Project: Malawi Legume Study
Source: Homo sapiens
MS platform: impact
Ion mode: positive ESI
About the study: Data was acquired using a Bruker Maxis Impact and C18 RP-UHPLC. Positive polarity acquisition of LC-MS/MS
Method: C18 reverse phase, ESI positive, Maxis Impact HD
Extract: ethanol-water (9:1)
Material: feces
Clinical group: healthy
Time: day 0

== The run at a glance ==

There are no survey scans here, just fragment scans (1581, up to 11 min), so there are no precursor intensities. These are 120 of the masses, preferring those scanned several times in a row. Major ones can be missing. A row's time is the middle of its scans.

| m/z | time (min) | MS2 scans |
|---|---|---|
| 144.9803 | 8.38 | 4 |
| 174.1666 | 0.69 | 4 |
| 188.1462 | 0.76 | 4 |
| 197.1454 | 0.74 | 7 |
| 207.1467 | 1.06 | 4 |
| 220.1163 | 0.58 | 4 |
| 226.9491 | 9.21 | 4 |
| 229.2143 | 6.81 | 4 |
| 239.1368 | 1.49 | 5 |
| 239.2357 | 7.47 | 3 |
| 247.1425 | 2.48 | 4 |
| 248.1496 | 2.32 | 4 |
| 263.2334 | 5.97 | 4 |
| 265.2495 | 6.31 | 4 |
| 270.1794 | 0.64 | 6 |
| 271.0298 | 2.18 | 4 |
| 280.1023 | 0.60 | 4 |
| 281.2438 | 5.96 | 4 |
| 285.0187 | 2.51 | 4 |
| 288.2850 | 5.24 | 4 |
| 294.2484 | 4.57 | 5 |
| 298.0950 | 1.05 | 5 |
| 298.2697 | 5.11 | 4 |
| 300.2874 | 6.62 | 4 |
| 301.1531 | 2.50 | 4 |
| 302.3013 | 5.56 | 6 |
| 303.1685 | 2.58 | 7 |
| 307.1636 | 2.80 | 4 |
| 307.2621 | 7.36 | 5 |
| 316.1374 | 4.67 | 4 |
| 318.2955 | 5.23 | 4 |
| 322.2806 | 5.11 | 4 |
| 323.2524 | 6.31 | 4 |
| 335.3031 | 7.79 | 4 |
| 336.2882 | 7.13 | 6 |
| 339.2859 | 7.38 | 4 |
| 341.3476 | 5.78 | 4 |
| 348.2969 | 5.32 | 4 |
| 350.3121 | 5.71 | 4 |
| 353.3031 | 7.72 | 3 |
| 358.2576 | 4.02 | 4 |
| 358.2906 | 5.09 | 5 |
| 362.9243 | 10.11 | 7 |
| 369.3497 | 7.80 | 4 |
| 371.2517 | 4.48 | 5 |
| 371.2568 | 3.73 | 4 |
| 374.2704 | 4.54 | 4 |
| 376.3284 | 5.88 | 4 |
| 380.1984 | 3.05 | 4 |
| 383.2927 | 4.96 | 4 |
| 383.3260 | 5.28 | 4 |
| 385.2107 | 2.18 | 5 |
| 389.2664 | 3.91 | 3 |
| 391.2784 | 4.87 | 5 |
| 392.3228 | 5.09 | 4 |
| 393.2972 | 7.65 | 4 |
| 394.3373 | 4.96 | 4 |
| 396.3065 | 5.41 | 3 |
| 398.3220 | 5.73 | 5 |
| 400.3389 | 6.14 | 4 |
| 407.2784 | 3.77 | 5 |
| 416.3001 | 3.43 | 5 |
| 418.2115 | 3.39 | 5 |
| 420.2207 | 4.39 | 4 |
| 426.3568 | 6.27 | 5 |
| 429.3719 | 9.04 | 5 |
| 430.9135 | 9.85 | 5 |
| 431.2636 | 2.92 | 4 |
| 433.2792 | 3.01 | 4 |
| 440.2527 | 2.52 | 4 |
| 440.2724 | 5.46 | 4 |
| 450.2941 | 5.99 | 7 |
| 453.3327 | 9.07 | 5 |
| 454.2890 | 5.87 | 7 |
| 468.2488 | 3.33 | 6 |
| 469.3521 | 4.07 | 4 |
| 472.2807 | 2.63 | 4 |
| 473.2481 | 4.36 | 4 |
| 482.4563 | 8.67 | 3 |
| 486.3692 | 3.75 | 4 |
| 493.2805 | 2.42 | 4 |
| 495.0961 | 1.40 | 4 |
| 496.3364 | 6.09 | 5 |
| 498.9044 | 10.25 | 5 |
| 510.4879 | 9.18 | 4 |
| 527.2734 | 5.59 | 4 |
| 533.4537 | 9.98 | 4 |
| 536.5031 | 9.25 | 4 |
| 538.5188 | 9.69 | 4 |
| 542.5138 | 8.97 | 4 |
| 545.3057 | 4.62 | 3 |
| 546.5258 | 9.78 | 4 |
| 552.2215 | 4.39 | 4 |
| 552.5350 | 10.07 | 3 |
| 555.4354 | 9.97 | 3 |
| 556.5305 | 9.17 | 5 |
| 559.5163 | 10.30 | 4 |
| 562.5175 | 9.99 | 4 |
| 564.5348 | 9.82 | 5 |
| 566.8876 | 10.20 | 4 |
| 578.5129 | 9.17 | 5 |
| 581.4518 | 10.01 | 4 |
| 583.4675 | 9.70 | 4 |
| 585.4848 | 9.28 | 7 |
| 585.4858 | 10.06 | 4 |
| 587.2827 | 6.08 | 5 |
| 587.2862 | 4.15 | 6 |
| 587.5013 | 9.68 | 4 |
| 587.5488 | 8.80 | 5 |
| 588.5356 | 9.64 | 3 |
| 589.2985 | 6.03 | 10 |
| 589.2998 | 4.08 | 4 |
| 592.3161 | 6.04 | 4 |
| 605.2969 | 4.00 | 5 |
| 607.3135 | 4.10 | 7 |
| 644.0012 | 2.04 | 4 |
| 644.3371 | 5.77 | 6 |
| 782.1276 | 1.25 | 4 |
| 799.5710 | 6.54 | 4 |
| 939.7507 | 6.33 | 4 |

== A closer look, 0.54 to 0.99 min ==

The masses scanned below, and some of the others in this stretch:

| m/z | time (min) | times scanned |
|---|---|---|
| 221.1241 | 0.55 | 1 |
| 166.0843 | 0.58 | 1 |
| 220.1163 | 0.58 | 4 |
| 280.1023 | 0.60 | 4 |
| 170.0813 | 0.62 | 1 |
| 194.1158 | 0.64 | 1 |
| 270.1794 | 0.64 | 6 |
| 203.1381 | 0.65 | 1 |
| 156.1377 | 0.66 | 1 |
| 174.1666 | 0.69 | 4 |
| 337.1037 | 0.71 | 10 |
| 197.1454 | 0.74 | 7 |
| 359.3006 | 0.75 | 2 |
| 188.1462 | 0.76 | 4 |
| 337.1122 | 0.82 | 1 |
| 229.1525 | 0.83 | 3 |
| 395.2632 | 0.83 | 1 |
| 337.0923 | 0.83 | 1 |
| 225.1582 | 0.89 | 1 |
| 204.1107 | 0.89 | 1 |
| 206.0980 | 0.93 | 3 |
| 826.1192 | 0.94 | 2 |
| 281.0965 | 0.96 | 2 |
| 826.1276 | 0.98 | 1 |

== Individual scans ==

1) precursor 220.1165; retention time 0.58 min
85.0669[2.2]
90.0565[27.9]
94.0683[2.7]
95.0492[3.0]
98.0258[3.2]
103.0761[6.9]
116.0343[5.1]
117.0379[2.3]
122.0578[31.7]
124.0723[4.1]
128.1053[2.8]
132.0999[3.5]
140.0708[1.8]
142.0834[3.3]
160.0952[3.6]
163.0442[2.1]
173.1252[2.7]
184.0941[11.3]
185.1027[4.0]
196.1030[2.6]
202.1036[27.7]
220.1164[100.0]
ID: Ion formula C9H18NO5+; adduct and structure open. This scan alone may not settle the call.

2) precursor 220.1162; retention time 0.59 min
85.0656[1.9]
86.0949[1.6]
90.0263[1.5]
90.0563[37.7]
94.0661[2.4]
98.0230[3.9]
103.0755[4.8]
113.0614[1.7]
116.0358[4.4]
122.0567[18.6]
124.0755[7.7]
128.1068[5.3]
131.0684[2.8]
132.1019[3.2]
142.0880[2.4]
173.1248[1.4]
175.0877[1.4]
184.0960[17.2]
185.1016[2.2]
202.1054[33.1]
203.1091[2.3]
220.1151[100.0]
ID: Losses from the precursor: H2O to 202.1054. Fragments with one fitting formula: 94.0661 C6H8N+. No confident formula. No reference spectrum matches.

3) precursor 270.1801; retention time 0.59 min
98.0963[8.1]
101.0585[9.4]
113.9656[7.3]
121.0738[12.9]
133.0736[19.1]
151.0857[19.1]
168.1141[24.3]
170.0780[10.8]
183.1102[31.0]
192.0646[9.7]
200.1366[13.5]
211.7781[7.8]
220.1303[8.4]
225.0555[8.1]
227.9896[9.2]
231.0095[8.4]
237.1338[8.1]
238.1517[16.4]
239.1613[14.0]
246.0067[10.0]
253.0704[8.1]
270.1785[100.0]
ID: Losses from the precursor: CH4O to 238.1517. Fragments with one fitting formula: 98.0963 C6H12N+. No confident formula. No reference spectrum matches.

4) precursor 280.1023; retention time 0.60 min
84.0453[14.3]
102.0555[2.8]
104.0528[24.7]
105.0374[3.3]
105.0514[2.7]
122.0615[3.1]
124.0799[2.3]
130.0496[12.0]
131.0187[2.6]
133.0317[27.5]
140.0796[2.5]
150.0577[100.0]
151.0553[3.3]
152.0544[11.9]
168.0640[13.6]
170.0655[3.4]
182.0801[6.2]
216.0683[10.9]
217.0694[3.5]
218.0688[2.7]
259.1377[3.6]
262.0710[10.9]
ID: Fragments with one fitting formula: 130.0496 C5H8NO3+, 84.0453 C4H6NO+. No confident formula. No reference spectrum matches.

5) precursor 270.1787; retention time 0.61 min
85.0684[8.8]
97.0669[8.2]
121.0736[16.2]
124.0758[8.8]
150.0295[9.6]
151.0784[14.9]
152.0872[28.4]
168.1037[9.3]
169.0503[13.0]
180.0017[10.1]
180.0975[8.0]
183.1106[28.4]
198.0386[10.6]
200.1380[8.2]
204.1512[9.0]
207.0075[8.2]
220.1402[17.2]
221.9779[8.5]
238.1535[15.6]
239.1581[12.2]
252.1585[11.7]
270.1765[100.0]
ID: No confident formula. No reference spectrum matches.

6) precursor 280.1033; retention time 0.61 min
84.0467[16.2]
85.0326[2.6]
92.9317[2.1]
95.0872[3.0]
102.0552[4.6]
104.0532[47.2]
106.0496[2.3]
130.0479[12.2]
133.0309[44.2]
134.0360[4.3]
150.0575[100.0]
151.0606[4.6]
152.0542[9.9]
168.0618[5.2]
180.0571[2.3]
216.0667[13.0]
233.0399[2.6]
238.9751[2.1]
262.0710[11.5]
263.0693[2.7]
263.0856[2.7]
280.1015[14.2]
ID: Formula candidates: C11H22NO3S2+ 0.22. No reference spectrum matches.

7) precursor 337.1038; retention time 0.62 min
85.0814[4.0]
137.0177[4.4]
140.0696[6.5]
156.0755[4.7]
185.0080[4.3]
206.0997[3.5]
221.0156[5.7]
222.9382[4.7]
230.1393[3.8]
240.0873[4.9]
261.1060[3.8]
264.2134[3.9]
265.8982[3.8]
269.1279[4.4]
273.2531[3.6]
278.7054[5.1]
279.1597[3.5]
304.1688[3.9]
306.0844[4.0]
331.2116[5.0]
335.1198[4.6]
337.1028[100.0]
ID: Ion formula probably C18H18NaO5+. This ion alone may not settle the call.

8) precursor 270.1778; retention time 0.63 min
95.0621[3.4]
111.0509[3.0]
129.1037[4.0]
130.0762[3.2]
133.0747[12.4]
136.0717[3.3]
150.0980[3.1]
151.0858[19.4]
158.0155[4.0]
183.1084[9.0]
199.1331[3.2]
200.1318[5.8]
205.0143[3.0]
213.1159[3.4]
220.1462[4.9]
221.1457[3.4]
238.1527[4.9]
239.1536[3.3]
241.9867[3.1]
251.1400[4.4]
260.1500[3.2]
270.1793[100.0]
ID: No confident formula. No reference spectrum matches.

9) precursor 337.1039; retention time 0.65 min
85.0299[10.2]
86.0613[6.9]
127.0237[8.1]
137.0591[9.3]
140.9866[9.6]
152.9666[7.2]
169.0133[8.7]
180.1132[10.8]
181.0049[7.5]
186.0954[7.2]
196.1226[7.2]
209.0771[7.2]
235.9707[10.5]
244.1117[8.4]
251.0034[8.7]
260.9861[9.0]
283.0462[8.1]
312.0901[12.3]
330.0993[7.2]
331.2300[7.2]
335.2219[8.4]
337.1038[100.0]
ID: Ion formula C18H18NaO5+; adduct and structure open. This ion alone may not settle the call.

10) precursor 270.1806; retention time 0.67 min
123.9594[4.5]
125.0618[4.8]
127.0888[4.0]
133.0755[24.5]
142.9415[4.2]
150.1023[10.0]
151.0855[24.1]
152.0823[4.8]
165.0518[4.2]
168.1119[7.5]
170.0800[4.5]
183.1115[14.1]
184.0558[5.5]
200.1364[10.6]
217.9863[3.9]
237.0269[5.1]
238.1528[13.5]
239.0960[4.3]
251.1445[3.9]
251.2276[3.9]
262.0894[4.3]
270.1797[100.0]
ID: Losses from the precursor: CH4O to 238.1528. Formula candidates: C13H24N3O3+ 0.80. Top candidate: [M+H]+ of C13H23N3O3. Under C13H24N3O3+: assigned product ions: 238.1528 C12H20N3O2+, 183.1115 C9H15N2O2+, 170.0800 C8H12NO3+, 168.1119 C8H14N3O+, 152.0823 C7H10N3O+, 151.0855 C8H11N2O+, 150.1023 C8H12N3+, 133.0755 C8H9N2+. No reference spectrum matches.

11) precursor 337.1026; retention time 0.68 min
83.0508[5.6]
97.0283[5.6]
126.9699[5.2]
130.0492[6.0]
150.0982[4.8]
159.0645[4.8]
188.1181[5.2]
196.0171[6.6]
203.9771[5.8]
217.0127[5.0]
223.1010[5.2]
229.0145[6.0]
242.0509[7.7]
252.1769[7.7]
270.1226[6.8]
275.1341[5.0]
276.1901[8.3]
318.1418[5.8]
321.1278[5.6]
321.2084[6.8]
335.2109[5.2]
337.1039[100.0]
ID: Ion formula probably C18H18NaO5+. This ion alone may not settle the call.

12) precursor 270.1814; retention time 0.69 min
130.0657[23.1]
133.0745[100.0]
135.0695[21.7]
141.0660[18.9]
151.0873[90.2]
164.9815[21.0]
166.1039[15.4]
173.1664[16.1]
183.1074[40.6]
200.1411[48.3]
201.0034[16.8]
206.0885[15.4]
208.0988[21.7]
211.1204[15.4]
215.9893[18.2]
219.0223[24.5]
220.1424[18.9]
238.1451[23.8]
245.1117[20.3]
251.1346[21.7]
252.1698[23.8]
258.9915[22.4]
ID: Losses from the precursor: H2O to 252.1698. Formula candidates: C13H24N3O3+ 0.61. Top candidate: [M+H]+ of C13H23N3O3. Under C13H24N3O3+: assigned product ions: 252.1698 C13H22N3O2+, 220.1424 C12H18N3O+, 151.0873 C8H11N2O+, 141.0660 C6H9N2O2+, 133.0745 C8H9N2+, 130.0657 C9H8N+. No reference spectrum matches.

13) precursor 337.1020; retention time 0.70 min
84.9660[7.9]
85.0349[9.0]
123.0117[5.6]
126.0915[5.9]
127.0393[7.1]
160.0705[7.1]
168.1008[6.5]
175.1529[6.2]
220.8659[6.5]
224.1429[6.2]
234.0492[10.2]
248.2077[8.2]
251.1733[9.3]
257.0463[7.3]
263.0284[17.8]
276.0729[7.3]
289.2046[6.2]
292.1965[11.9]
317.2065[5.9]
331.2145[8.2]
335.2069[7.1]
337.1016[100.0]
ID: Ion formula probably C18H18NaO5+. This ion alone may not settle the call.

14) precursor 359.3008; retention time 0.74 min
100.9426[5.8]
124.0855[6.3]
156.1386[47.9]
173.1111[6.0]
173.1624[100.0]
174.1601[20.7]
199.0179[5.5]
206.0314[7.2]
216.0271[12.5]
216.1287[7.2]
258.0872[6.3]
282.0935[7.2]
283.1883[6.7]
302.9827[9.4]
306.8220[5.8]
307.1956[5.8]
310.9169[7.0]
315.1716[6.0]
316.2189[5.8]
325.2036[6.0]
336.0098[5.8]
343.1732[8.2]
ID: Fragments with one fitting formula: 174.1601 C8H20N3O+, 156.1386 C9H18NO+. No confident formula. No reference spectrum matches.

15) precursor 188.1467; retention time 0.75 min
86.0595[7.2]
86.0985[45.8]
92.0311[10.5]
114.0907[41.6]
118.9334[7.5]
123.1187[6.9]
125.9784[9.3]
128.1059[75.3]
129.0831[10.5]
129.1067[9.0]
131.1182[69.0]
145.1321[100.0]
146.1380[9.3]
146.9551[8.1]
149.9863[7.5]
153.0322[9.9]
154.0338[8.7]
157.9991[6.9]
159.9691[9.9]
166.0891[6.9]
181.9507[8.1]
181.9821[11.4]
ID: No confident formula. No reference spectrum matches.

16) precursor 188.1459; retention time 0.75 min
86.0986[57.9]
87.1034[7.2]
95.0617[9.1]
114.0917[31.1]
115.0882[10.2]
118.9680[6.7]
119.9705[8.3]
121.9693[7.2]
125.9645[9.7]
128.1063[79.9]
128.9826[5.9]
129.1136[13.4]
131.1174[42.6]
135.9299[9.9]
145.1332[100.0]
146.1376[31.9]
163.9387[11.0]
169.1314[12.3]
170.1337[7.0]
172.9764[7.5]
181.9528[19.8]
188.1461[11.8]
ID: No confident formula. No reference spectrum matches.

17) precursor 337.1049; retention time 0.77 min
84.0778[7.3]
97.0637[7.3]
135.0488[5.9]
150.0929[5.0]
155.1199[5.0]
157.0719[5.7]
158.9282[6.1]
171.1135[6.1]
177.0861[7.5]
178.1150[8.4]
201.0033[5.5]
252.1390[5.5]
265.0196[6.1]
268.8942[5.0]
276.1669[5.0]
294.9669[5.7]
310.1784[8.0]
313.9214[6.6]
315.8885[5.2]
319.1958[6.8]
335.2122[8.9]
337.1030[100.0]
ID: Ion formula probably C18H18NaO5+. This ion alone may not settle the call.

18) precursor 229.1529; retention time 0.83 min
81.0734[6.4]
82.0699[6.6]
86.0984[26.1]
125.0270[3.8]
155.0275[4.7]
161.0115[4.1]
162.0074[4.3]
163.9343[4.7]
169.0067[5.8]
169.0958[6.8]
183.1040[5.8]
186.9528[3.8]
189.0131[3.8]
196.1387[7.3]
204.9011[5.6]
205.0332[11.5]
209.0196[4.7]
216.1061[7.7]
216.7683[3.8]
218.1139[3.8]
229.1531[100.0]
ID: Ion formula C11H21N2O3+; adduct and structure open. This scan alone may not settle the call.

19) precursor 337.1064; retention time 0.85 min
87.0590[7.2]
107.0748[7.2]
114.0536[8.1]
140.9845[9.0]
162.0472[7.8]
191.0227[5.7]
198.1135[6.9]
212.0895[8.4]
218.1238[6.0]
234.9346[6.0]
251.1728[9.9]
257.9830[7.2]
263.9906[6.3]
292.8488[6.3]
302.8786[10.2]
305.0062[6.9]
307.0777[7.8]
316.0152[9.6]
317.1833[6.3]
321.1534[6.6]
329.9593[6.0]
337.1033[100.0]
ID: Ion formula probably C18H18NaO5+. This ion alone may not settle the call.

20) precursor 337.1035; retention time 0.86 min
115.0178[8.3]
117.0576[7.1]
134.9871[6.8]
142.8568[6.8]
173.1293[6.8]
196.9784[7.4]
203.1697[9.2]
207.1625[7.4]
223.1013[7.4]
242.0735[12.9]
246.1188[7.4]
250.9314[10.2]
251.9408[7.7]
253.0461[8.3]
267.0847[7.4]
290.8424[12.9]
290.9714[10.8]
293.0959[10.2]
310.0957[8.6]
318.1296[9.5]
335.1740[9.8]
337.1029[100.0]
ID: Ion formula probably C18H18NaO5+. This ion alone may not settle the call.

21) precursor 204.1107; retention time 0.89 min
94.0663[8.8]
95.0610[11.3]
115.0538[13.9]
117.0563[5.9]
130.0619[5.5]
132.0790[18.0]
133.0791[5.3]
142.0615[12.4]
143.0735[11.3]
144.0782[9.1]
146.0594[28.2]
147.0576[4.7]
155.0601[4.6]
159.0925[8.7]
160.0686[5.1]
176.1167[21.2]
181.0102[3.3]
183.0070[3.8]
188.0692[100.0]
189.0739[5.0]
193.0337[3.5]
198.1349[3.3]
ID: Fragments with one fitting formula: 95.0610 C5H7N2+. No confident formula. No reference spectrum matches.

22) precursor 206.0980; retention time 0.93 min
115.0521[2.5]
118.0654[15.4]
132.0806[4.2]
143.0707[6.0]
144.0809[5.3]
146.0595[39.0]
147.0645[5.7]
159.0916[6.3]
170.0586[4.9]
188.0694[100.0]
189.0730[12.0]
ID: Ion formula probably C15H12N+. May be an in-source fragment. Some main peaks are unassigned, so the spectrum may be mixed.

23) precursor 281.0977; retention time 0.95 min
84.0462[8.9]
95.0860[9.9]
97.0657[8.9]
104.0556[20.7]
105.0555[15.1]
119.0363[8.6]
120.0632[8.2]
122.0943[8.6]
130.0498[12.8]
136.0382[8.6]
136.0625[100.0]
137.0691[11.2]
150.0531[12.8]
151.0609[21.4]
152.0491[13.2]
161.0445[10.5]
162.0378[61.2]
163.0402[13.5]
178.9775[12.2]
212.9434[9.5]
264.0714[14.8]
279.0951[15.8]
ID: Likely formula C10H12N6O4 ([M+H]+, ion C10H13N6O4+). This scan alone may not settle the call.
Fragment ions: m/z 97.0657 C6H9O+ loss of C4H4N6O3; m/z 105.0555 C4H9O3+ loss of C6H4N6O; m/z 130.0498 C5H8NO3+ loss of C5H5N5O; m/z 136.0382 C7H6NO2+ loss of C3H7N5O2; m/z 151.0609 C6H7N4O+ loss of C4H6N2O3; m/z 161.0445 C7H5N4O+ loss of C3H8N2O3; m/z 264.0714 C10H10N5O4+ loss of NH3

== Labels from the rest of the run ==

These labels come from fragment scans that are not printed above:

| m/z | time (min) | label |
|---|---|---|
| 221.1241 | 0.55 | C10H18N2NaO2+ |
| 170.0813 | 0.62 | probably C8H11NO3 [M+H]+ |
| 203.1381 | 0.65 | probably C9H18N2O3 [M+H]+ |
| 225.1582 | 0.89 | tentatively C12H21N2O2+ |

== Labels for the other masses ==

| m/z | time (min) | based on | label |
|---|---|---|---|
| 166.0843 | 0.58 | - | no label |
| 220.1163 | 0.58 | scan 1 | probably C9H18NO5+ |
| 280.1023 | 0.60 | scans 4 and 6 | no label |
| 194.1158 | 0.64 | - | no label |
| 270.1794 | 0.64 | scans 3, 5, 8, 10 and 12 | no label |
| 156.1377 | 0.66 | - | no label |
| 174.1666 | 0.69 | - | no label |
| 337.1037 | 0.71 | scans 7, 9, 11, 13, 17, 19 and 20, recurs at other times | tentatively C18H18NaO5+ (perhaps background, or a peak's tail) |
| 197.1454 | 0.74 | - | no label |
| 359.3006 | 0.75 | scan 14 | no label |
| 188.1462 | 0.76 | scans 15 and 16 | no label |
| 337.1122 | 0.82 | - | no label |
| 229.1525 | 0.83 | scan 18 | probably C11H21N2O3+ |
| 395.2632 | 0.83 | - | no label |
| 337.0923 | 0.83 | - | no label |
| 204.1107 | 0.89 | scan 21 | no label |
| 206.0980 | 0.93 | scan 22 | tentatively C15H12N+ (the spectrum may be mixed) |
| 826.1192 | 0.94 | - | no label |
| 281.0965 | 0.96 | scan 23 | probably C10H12N6O4 [M+H]+ |
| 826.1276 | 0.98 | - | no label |